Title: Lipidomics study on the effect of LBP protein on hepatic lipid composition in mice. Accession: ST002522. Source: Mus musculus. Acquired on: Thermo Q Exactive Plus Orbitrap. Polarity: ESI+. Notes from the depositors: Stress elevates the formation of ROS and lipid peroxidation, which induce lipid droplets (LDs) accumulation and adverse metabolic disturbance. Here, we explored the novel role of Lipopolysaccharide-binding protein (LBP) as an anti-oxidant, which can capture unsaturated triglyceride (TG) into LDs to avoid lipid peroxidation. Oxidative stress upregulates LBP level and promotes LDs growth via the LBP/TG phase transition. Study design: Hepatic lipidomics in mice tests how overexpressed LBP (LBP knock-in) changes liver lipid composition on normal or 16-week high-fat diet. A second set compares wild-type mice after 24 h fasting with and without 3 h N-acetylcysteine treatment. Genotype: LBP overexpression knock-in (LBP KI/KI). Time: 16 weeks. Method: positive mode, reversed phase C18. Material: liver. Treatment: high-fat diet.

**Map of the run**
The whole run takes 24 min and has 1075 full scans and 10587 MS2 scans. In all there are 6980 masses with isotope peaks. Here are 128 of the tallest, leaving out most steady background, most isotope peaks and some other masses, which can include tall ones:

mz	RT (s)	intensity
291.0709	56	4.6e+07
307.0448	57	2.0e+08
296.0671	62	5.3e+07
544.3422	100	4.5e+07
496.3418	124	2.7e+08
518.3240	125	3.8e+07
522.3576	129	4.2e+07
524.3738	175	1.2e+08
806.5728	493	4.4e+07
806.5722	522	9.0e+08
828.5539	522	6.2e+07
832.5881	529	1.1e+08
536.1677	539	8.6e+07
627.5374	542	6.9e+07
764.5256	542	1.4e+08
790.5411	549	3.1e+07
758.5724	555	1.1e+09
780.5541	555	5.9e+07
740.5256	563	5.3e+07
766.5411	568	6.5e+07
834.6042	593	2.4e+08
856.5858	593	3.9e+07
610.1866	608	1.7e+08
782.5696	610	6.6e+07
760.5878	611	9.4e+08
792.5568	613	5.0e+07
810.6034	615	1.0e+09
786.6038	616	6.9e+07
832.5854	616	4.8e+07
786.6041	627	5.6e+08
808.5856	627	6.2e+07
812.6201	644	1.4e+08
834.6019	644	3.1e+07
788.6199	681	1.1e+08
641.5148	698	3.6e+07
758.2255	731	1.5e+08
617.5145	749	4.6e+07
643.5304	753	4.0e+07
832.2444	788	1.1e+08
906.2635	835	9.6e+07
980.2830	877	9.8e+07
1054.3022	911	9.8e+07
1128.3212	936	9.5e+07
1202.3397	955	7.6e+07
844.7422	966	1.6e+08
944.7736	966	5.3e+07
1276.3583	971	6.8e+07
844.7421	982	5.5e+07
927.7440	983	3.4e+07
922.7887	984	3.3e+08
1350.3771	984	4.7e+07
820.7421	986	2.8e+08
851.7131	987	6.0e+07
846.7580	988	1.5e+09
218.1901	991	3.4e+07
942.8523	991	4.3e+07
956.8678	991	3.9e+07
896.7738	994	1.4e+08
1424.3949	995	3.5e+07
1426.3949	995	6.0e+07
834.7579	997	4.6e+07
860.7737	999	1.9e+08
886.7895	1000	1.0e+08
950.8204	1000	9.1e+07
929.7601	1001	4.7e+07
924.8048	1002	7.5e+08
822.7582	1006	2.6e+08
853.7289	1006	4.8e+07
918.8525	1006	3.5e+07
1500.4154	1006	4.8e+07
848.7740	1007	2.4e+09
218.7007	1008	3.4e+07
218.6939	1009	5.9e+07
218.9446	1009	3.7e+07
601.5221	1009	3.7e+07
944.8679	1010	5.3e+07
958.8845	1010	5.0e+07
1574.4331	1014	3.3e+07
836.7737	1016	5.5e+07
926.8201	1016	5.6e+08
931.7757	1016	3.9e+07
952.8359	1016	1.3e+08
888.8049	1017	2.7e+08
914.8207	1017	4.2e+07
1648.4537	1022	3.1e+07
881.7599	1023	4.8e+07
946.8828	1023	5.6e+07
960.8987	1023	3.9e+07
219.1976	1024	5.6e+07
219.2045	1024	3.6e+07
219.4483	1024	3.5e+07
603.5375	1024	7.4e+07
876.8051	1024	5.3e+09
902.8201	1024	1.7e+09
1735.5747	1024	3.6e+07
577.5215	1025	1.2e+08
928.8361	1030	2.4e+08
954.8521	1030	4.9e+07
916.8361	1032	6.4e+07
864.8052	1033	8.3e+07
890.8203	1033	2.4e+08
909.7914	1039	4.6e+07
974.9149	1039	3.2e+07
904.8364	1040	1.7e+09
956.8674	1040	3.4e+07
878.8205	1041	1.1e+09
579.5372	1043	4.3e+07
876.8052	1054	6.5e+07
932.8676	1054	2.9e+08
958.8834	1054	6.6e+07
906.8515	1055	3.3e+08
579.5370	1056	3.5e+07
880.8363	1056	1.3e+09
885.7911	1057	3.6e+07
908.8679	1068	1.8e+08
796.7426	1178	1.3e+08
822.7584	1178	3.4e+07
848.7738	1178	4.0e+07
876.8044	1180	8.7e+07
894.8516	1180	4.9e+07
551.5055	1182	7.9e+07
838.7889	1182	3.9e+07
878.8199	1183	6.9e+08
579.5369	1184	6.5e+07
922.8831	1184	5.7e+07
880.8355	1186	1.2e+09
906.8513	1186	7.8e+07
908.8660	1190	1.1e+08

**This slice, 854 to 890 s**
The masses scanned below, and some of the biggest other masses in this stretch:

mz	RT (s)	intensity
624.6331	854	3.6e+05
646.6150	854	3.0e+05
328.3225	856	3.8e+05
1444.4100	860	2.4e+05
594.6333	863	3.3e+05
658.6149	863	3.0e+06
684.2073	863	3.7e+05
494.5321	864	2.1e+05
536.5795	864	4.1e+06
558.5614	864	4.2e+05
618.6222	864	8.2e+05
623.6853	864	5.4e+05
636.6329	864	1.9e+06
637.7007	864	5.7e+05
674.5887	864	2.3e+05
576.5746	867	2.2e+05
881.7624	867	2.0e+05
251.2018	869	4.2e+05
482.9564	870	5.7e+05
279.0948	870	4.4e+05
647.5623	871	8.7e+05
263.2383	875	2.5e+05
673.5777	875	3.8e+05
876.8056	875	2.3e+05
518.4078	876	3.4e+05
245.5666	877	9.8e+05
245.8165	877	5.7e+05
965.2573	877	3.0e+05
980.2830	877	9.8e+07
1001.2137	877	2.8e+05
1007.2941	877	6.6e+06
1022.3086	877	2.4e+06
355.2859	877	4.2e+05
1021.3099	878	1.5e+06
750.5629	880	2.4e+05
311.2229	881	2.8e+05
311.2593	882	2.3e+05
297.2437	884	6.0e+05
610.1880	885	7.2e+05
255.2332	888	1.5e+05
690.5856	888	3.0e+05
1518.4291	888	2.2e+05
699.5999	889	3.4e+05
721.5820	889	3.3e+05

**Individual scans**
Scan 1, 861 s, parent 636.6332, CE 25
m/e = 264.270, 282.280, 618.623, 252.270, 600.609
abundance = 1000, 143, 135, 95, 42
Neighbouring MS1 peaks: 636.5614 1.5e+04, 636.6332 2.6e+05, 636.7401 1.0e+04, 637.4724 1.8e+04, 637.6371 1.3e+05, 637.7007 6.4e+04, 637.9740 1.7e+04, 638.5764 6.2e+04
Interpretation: The fragments point to ceramide: Cer 18:1;O2/23:0, C41H81NO3, [M+H]+.
Peak assignments: 252.270 C17H34N+; 282.280 C18H36NO+; 618.623 C41H80NO2+ (loss of H2O)

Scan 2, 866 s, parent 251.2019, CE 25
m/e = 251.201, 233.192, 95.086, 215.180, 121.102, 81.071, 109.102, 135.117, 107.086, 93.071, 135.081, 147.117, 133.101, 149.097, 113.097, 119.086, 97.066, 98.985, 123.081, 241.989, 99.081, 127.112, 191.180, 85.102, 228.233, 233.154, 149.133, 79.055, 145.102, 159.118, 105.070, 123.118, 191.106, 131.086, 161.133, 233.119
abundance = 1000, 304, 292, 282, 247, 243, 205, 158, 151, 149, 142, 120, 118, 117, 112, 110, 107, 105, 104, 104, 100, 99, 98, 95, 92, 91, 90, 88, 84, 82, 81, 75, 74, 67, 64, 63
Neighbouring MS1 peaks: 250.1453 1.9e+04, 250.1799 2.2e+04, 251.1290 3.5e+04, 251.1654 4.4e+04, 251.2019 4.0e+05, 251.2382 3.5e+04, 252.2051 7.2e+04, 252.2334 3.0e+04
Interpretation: The ion is C16H27O2+.
Peak assignments: 79.055 C6H7+; 81.071 C6H9+; 85.102 C6H13+; 93.071 C7H9+; 95.086 C7H11+; 97.066 C6H9O+; 99.081 C6H11O+; 105.070 C8H9+; 107.086 C8H11+; 109.102 C8H13+; 113.097 C7H13O+; 119.086 C9H11+; 121.102 C9H13+; 123.081 C8H11O+; 123.118 C9H15+; 127.112 C8H15O+; 131.086 C10H11+; 133.101 C10H13+; 135.081 C9H11O+; 135.117 C10H15+; 147.117 C11H15+; 149.097 C10H13O+; 149.133 C11H17+; 161.133 C12H17+ (loss of C4H10O2); 191.180 C14H23+ (loss of C2H4O2); 215.180 C16H23+ (loss of 2 H2O); 233.192 C16H25O+ (loss of H2O); 251.201 C16H27O2+ precursor

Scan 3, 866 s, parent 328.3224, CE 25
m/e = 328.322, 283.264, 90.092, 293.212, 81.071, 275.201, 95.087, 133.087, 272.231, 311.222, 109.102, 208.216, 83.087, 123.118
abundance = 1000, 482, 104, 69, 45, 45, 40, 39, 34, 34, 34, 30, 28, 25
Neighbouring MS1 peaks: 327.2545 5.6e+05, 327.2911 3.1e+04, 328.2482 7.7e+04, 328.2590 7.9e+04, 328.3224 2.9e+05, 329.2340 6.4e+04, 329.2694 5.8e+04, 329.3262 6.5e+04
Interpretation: The ion is C20H42NO2+.
Possible structures for C20H41NO2 [M+H]+ (probability): 2-(dimethylamino)ethyl hexadecanoate, CCCCCCCCCCCCCCCC(=O)OCCN(C)C, p=25%; 1-(dimethylamino)ethyl hexadecanoate, CCCCCCCCCCCCCCCC(=O)OC(C)N(C)C, p=7%; N-ethyl-N-(2-hydroxyethyl)hexadecanamide, CCCCCCCCCCCCCCCC(=O)N(CC)CCO, p=6%; not listed, p=62%
Peak assignments: 81.071 C6H9+; 83.087 C6H11+; 90.092 C4H12NO+; 95.087 C7H11+; 109.102 C8H13+; 123.118 C9H15+; 283.264 C18H35O2+ (loss of C2H7N); 328.322 C20H42NO2+ precursor

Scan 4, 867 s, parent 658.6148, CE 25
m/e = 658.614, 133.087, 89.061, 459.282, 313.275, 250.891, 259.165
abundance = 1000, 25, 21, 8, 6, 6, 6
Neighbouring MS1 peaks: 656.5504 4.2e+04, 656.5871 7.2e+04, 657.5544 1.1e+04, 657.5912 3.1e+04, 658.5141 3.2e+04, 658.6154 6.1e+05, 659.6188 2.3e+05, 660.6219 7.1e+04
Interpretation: Appears at about the same time as scan 1, and the two masses fit one molecule, C41H81NO3, as [M+H]+ there and [M+Na]+ here. Lipid Cer 41:1;O2 (C41H81NO3, [M+Na]+); chains and positions are not fixed. Another ion of the same compound would help confirm this.
Peak assignments: 313.275 C19H37O3+; 658.614 C41H81NNaO3+ precursor

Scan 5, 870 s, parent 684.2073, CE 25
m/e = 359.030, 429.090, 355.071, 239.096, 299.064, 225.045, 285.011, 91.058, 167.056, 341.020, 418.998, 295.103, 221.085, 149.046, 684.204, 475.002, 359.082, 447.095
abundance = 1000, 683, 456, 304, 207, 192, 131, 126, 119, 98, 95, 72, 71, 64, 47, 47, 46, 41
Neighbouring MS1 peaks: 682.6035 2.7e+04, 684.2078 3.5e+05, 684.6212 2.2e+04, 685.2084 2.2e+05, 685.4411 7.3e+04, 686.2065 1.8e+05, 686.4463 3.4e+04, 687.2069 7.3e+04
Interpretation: Likely siloxane background ion.

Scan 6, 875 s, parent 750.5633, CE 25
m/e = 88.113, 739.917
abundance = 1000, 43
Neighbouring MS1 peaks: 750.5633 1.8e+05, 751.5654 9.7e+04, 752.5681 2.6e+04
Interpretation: Small ions: 88.113 C5H14N+. Candidate ion formulas, none certain: C54H72NO+, score 0.12.

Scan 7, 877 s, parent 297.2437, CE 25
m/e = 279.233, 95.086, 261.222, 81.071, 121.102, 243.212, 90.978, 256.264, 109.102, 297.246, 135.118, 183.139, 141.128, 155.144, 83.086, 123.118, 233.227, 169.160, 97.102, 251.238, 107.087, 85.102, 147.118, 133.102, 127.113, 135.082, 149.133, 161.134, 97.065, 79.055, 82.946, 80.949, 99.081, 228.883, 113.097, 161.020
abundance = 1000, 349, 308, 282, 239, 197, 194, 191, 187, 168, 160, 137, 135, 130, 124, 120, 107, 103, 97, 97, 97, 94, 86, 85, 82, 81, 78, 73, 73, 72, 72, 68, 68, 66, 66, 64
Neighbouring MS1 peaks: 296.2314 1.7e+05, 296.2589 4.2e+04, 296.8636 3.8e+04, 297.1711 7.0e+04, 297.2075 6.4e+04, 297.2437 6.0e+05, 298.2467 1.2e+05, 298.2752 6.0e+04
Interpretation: The ion is C18H33O3+.
Peak assignments: 79.055 C6H7+; 81.071 C6H9+; 83.086 C6H11+; 85.102 C6H13+; 95.086 C7H11+; 97.065 C6H9O+; 97.102 C7H13+; 99.081 C6H11O+; 107.087 C8H11+; 109.102 C8H13+; 113.097 C7H13O+; 121.102 C9H13+; 123.118 C9H15+; 127.113 C8H15O+; 133.102 C10H13+; 135.082 C9H11O+; 135.118 C10H15+; 141.128 C9H17O+; 147.118 C11H15+; 155.144 C10H19O+; 161.134 C12H17+; 169.160 C11H21O+; 183.139 C11H19O2+; 243.212 C18H27+ (loss of 3 H2O); 251.238 C17H31O+ (loss of CH2O2); 297.246 C18H33O3+ precursor

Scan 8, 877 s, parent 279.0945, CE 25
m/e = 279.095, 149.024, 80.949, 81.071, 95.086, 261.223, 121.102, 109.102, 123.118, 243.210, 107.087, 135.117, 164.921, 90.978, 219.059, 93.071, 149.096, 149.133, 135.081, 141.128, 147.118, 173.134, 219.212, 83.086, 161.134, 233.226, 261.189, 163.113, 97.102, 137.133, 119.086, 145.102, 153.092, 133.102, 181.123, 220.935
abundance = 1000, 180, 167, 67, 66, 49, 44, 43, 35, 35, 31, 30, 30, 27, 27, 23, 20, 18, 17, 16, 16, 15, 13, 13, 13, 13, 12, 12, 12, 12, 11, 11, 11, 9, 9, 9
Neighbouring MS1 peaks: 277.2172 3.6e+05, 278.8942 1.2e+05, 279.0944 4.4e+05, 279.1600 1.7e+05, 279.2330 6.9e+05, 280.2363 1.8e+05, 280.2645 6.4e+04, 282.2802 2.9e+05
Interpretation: Ion formula probably C18H16OP+. This scan alone may not settle the call. The spectrum may be mixed.

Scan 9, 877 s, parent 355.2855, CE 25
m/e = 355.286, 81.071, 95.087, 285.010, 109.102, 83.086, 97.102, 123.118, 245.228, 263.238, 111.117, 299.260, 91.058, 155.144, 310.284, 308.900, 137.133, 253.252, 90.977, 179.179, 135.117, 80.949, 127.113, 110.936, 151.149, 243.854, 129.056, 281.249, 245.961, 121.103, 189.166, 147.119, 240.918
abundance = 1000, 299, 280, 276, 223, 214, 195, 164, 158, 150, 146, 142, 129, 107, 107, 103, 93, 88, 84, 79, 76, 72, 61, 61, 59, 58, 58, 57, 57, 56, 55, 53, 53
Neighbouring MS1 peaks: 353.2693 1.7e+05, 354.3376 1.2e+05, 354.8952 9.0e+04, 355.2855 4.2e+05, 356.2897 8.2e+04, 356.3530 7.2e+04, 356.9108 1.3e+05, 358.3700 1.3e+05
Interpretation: Ion formula probably C21H39O4+.
Peak assignments: 81.071 C6H9+; 83.086 C6H11+; 95.087 C7H11+; 97.102 C7H13+; 109.102 C8H13+; 111.117 C8H15+; 121.103 C9H13+; 123.118 C9H15+; 127.113 C8H15O+; 129.056 C6H9O3+; 135.117 C10H15+; 137.133 C10H17+; 147.119 C11H15+; 151.149 C11H19+; 155.144 C10H19O+; 189.166 C14H21+; 245.228 C18H29+; 263.238 C18H31O+ (loss of C3H8O3); 281.249 C18H33O2+ (loss of C3H6O2); 299.260 C18H35O3+ (loss of C3H4O); 355.286 C21H39O4+ precursor

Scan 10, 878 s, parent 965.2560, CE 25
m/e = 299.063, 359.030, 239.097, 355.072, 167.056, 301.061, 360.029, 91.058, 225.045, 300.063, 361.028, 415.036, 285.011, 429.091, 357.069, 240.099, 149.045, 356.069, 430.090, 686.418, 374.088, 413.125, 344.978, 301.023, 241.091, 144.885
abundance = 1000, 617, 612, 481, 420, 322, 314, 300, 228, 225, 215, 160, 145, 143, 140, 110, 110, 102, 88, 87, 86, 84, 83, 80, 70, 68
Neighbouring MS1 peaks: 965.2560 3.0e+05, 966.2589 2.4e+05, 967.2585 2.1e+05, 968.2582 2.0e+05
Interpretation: Likely siloxane background ion.

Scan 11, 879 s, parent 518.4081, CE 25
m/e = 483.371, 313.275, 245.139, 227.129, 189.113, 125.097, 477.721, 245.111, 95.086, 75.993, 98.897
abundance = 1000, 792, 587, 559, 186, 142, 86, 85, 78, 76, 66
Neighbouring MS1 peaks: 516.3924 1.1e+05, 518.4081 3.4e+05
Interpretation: Ion formula probably C28H56NO7+.
Peak assignments: 95.086 C7H11+; 125.097 C8H13O+; 189.113 C9H17O4+; 227.129 C12H19O4+; 483.371 C28H51O6+ (loss of H2O + NH3)

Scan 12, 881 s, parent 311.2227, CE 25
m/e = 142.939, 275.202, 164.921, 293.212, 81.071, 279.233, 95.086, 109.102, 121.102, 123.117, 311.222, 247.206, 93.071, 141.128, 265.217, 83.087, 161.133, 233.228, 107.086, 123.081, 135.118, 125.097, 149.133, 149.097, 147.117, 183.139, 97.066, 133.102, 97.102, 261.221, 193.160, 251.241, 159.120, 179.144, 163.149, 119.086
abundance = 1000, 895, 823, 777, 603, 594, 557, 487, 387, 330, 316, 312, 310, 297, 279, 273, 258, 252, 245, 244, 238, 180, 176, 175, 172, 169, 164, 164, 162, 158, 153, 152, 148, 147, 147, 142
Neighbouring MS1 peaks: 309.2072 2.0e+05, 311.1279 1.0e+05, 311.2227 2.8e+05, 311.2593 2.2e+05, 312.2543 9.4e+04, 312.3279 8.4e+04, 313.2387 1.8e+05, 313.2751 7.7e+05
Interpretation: The ion is C18H31O4+. The spectrum may be mixed.
Peak assignments: 81.071 C6H9+; 83.087 C6H11+; 93.071 C7H9+; 95.086 C7H11+; 97.066 C6H9O+; 97.102 C7H13+; 107.086 C8H11+; 109.102 C8H13+; 119.086 C9H11+; 121.102 C9H13+; 123.081 C8H11O+; 123.117 C9H15+; 125.097 C8H13O+; 133.102 C10H13+; 135.118 C10H15+; 141.128 C9H17O+; 147.117 C11H15+; 149.097 C10H13O+; 161.133 C12H17+; 163.149 C12H19+; 179.144 C12H19O+; 183.139 C11H19O2+; 193.160 C13H21O+; 233.228 C17H29+ (loss of CH2O4); 275.202 C18H27O2+ (loss of 2 H2O); 293.212 C18H29O3+ (loss of H2O); 311.222 C18H31O4+ precursor

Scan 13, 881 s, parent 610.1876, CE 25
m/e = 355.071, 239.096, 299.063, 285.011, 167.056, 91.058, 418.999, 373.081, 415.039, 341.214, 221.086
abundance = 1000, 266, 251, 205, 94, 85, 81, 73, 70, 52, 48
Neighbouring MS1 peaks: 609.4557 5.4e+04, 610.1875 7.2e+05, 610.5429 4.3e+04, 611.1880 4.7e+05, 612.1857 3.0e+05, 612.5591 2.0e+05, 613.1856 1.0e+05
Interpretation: Likely siloxane background ion.

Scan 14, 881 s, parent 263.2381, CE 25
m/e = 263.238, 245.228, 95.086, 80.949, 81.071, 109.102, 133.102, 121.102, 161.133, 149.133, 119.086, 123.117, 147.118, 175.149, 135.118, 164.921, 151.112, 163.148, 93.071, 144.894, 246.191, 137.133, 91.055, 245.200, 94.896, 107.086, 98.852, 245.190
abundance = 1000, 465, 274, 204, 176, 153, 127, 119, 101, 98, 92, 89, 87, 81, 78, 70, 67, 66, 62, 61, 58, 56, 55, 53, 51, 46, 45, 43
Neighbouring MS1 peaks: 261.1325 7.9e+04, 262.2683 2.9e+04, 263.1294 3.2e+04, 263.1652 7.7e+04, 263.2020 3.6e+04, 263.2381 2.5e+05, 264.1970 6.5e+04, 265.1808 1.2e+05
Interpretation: Tentatively the lipid FA 18:2 (C18H32O2, [M+H-H2O]+).
Peak assignments: 81.071 C6H9+; 91.055 C7H7+; 93.071 C7H9+; 95.086 C7H11+; 107.086 C8H11+; 109.102 C8H13+; 119.086 C9H11+; 121.102 C9H13+; 123.117 C9H15+; 133.102 C10H13+; 135.118 C10H15+; 137.133 C10H17+; 147.118 C11H15+; 149.133 C11H17+; 151.112 C10H15O+; 161.133 C12H17+; 163.148 C12H19+; 175.149 C13H19+ (loss of C5H12O); 245.228 C18H29+ (loss of H2O); 263.238 C18H31O+ precursor

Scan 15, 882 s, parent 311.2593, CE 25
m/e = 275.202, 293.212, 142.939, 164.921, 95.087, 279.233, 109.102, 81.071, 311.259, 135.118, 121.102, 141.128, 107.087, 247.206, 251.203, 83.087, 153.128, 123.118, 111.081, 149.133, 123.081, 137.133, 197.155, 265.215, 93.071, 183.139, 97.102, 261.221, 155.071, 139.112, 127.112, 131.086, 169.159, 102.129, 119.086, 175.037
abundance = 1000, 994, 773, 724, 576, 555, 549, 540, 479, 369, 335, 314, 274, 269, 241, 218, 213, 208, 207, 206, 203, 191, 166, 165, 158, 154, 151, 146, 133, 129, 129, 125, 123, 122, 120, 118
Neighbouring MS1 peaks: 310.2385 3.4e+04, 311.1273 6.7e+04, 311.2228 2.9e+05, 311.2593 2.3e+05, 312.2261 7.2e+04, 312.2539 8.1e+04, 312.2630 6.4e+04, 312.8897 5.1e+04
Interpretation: Ion formula probably C19H35O3+. This spectrum alone may not be enough to confirm it. The spectrum may be mixed.
Peak assignments: 81.071 C6H9+; 83.087 C6H11+; 93.071 C7H9+; 95.087 C7H11+; 97.102 C7H13+; 107.087 C8H11+; 109.102 C8H13+; 111.081 C7H11O+; 119.086 C9H11+; 121.102 C9H13+; 123.081 C8H11O+; 123.118 C9H15+; 127.112 C8H15O+; 131.086 C10H11+; 135.118 C10H15+; 137.133 C10H17+; 139.112 C9H15O+; 141.128 C9H17O+; 149.133 C11H17+; 153.128 C10H17O+; 155.071 C8H11O3+; 183.139 C11H19O2+; 197.155 C12H21O2+; 251.203 C16H27O2+ (loss of C3H8O); 311.259 C19H35O3+ precursor

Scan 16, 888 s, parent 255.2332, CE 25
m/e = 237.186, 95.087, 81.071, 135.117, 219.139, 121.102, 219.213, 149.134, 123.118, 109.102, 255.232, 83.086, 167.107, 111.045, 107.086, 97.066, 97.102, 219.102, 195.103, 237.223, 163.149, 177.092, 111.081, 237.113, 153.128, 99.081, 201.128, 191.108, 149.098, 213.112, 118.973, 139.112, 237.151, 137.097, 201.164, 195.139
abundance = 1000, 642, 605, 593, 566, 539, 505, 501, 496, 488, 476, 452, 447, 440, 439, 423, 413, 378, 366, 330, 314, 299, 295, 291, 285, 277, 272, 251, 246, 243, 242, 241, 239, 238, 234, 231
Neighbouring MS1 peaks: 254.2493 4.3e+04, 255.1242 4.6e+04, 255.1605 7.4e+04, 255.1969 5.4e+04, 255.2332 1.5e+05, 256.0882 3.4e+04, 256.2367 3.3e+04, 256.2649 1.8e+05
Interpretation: The ion is C16H31O2+. The spectrum may be mixed.

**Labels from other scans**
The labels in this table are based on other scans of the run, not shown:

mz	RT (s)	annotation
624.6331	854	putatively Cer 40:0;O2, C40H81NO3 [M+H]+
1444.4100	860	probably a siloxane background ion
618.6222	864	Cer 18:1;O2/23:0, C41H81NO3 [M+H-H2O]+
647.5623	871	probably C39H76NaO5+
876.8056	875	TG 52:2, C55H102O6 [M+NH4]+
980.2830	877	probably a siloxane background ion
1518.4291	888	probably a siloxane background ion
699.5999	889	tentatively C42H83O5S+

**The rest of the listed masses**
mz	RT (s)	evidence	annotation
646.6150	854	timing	probably [M+Na]+ of the molecule that gives 624.6331 (putatively Cer 40:0;O2)
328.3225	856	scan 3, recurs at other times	C20H42NO2+ (perhaps background, or a peak's tail)
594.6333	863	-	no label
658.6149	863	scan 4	likely Cer 41:1;O2, C41H81NO3 [M+Na]+
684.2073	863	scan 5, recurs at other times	probably a siloxane background ion (perhaps background, or a peak's tail)
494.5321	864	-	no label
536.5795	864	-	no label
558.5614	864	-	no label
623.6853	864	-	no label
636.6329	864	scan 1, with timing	probably [M+H]+ of the molecule that gives 658.6149 (likely Cer 41:1;O2)
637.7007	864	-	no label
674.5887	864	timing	probably [M+K]+ of the molecule that gives 658.6149 (likely Cer 41:1;O2)
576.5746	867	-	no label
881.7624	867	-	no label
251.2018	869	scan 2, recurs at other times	C16H27O2+ (perhaps background, or a peak's tail)
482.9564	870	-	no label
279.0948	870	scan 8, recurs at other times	tentatively C18H16OP+ (the spectrum may be mixed) (perhaps background, or a peak's tail)
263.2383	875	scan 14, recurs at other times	tentatively FA 18:2, C18H32O2 [M+H-H2O]+ (perhaps background, or a peak's tail)
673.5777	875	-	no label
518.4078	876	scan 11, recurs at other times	tentatively C28H56NO7+ (perhaps background, or a peak's tail)
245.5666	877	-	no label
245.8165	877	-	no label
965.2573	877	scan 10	probably a siloxane background ion
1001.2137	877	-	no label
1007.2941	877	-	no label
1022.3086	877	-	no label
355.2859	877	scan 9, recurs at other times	tentatively C21H39O4+ (perhaps background, or a peak's tail)
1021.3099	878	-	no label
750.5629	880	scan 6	no label
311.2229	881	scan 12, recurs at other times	C18H31O4+ (the spectrum may be mixed) (perhaps background, or a peak's tail)
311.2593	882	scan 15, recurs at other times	tentatively C19H35O3+ (the spectrum may be mixed) (perhaps background, or a peak's tail)
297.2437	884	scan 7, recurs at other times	C18H33O3+ (perhaps background, or a peak's tail)
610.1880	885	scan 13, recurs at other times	probably a siloxane background ion (perhaps background, or a peak's tail)
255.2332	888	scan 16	probably C16H31O2+ (the spectrum may be mixed)
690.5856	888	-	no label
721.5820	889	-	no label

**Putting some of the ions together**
- At 854 s, 2 masses probably come from one molecule, putatively Cer 40:0;O2 (C40H81NO3): 624.6331 [M+H]+ and 646.6150 [M+Na]+.
- At 863 s, 3 masses probably come from one molecule, likely Cer 41:1;O2 (C41H81NO3): 658.6149 [M+Na]+, 636.6329 [M+H]+ and 674.5887 [M+K]+.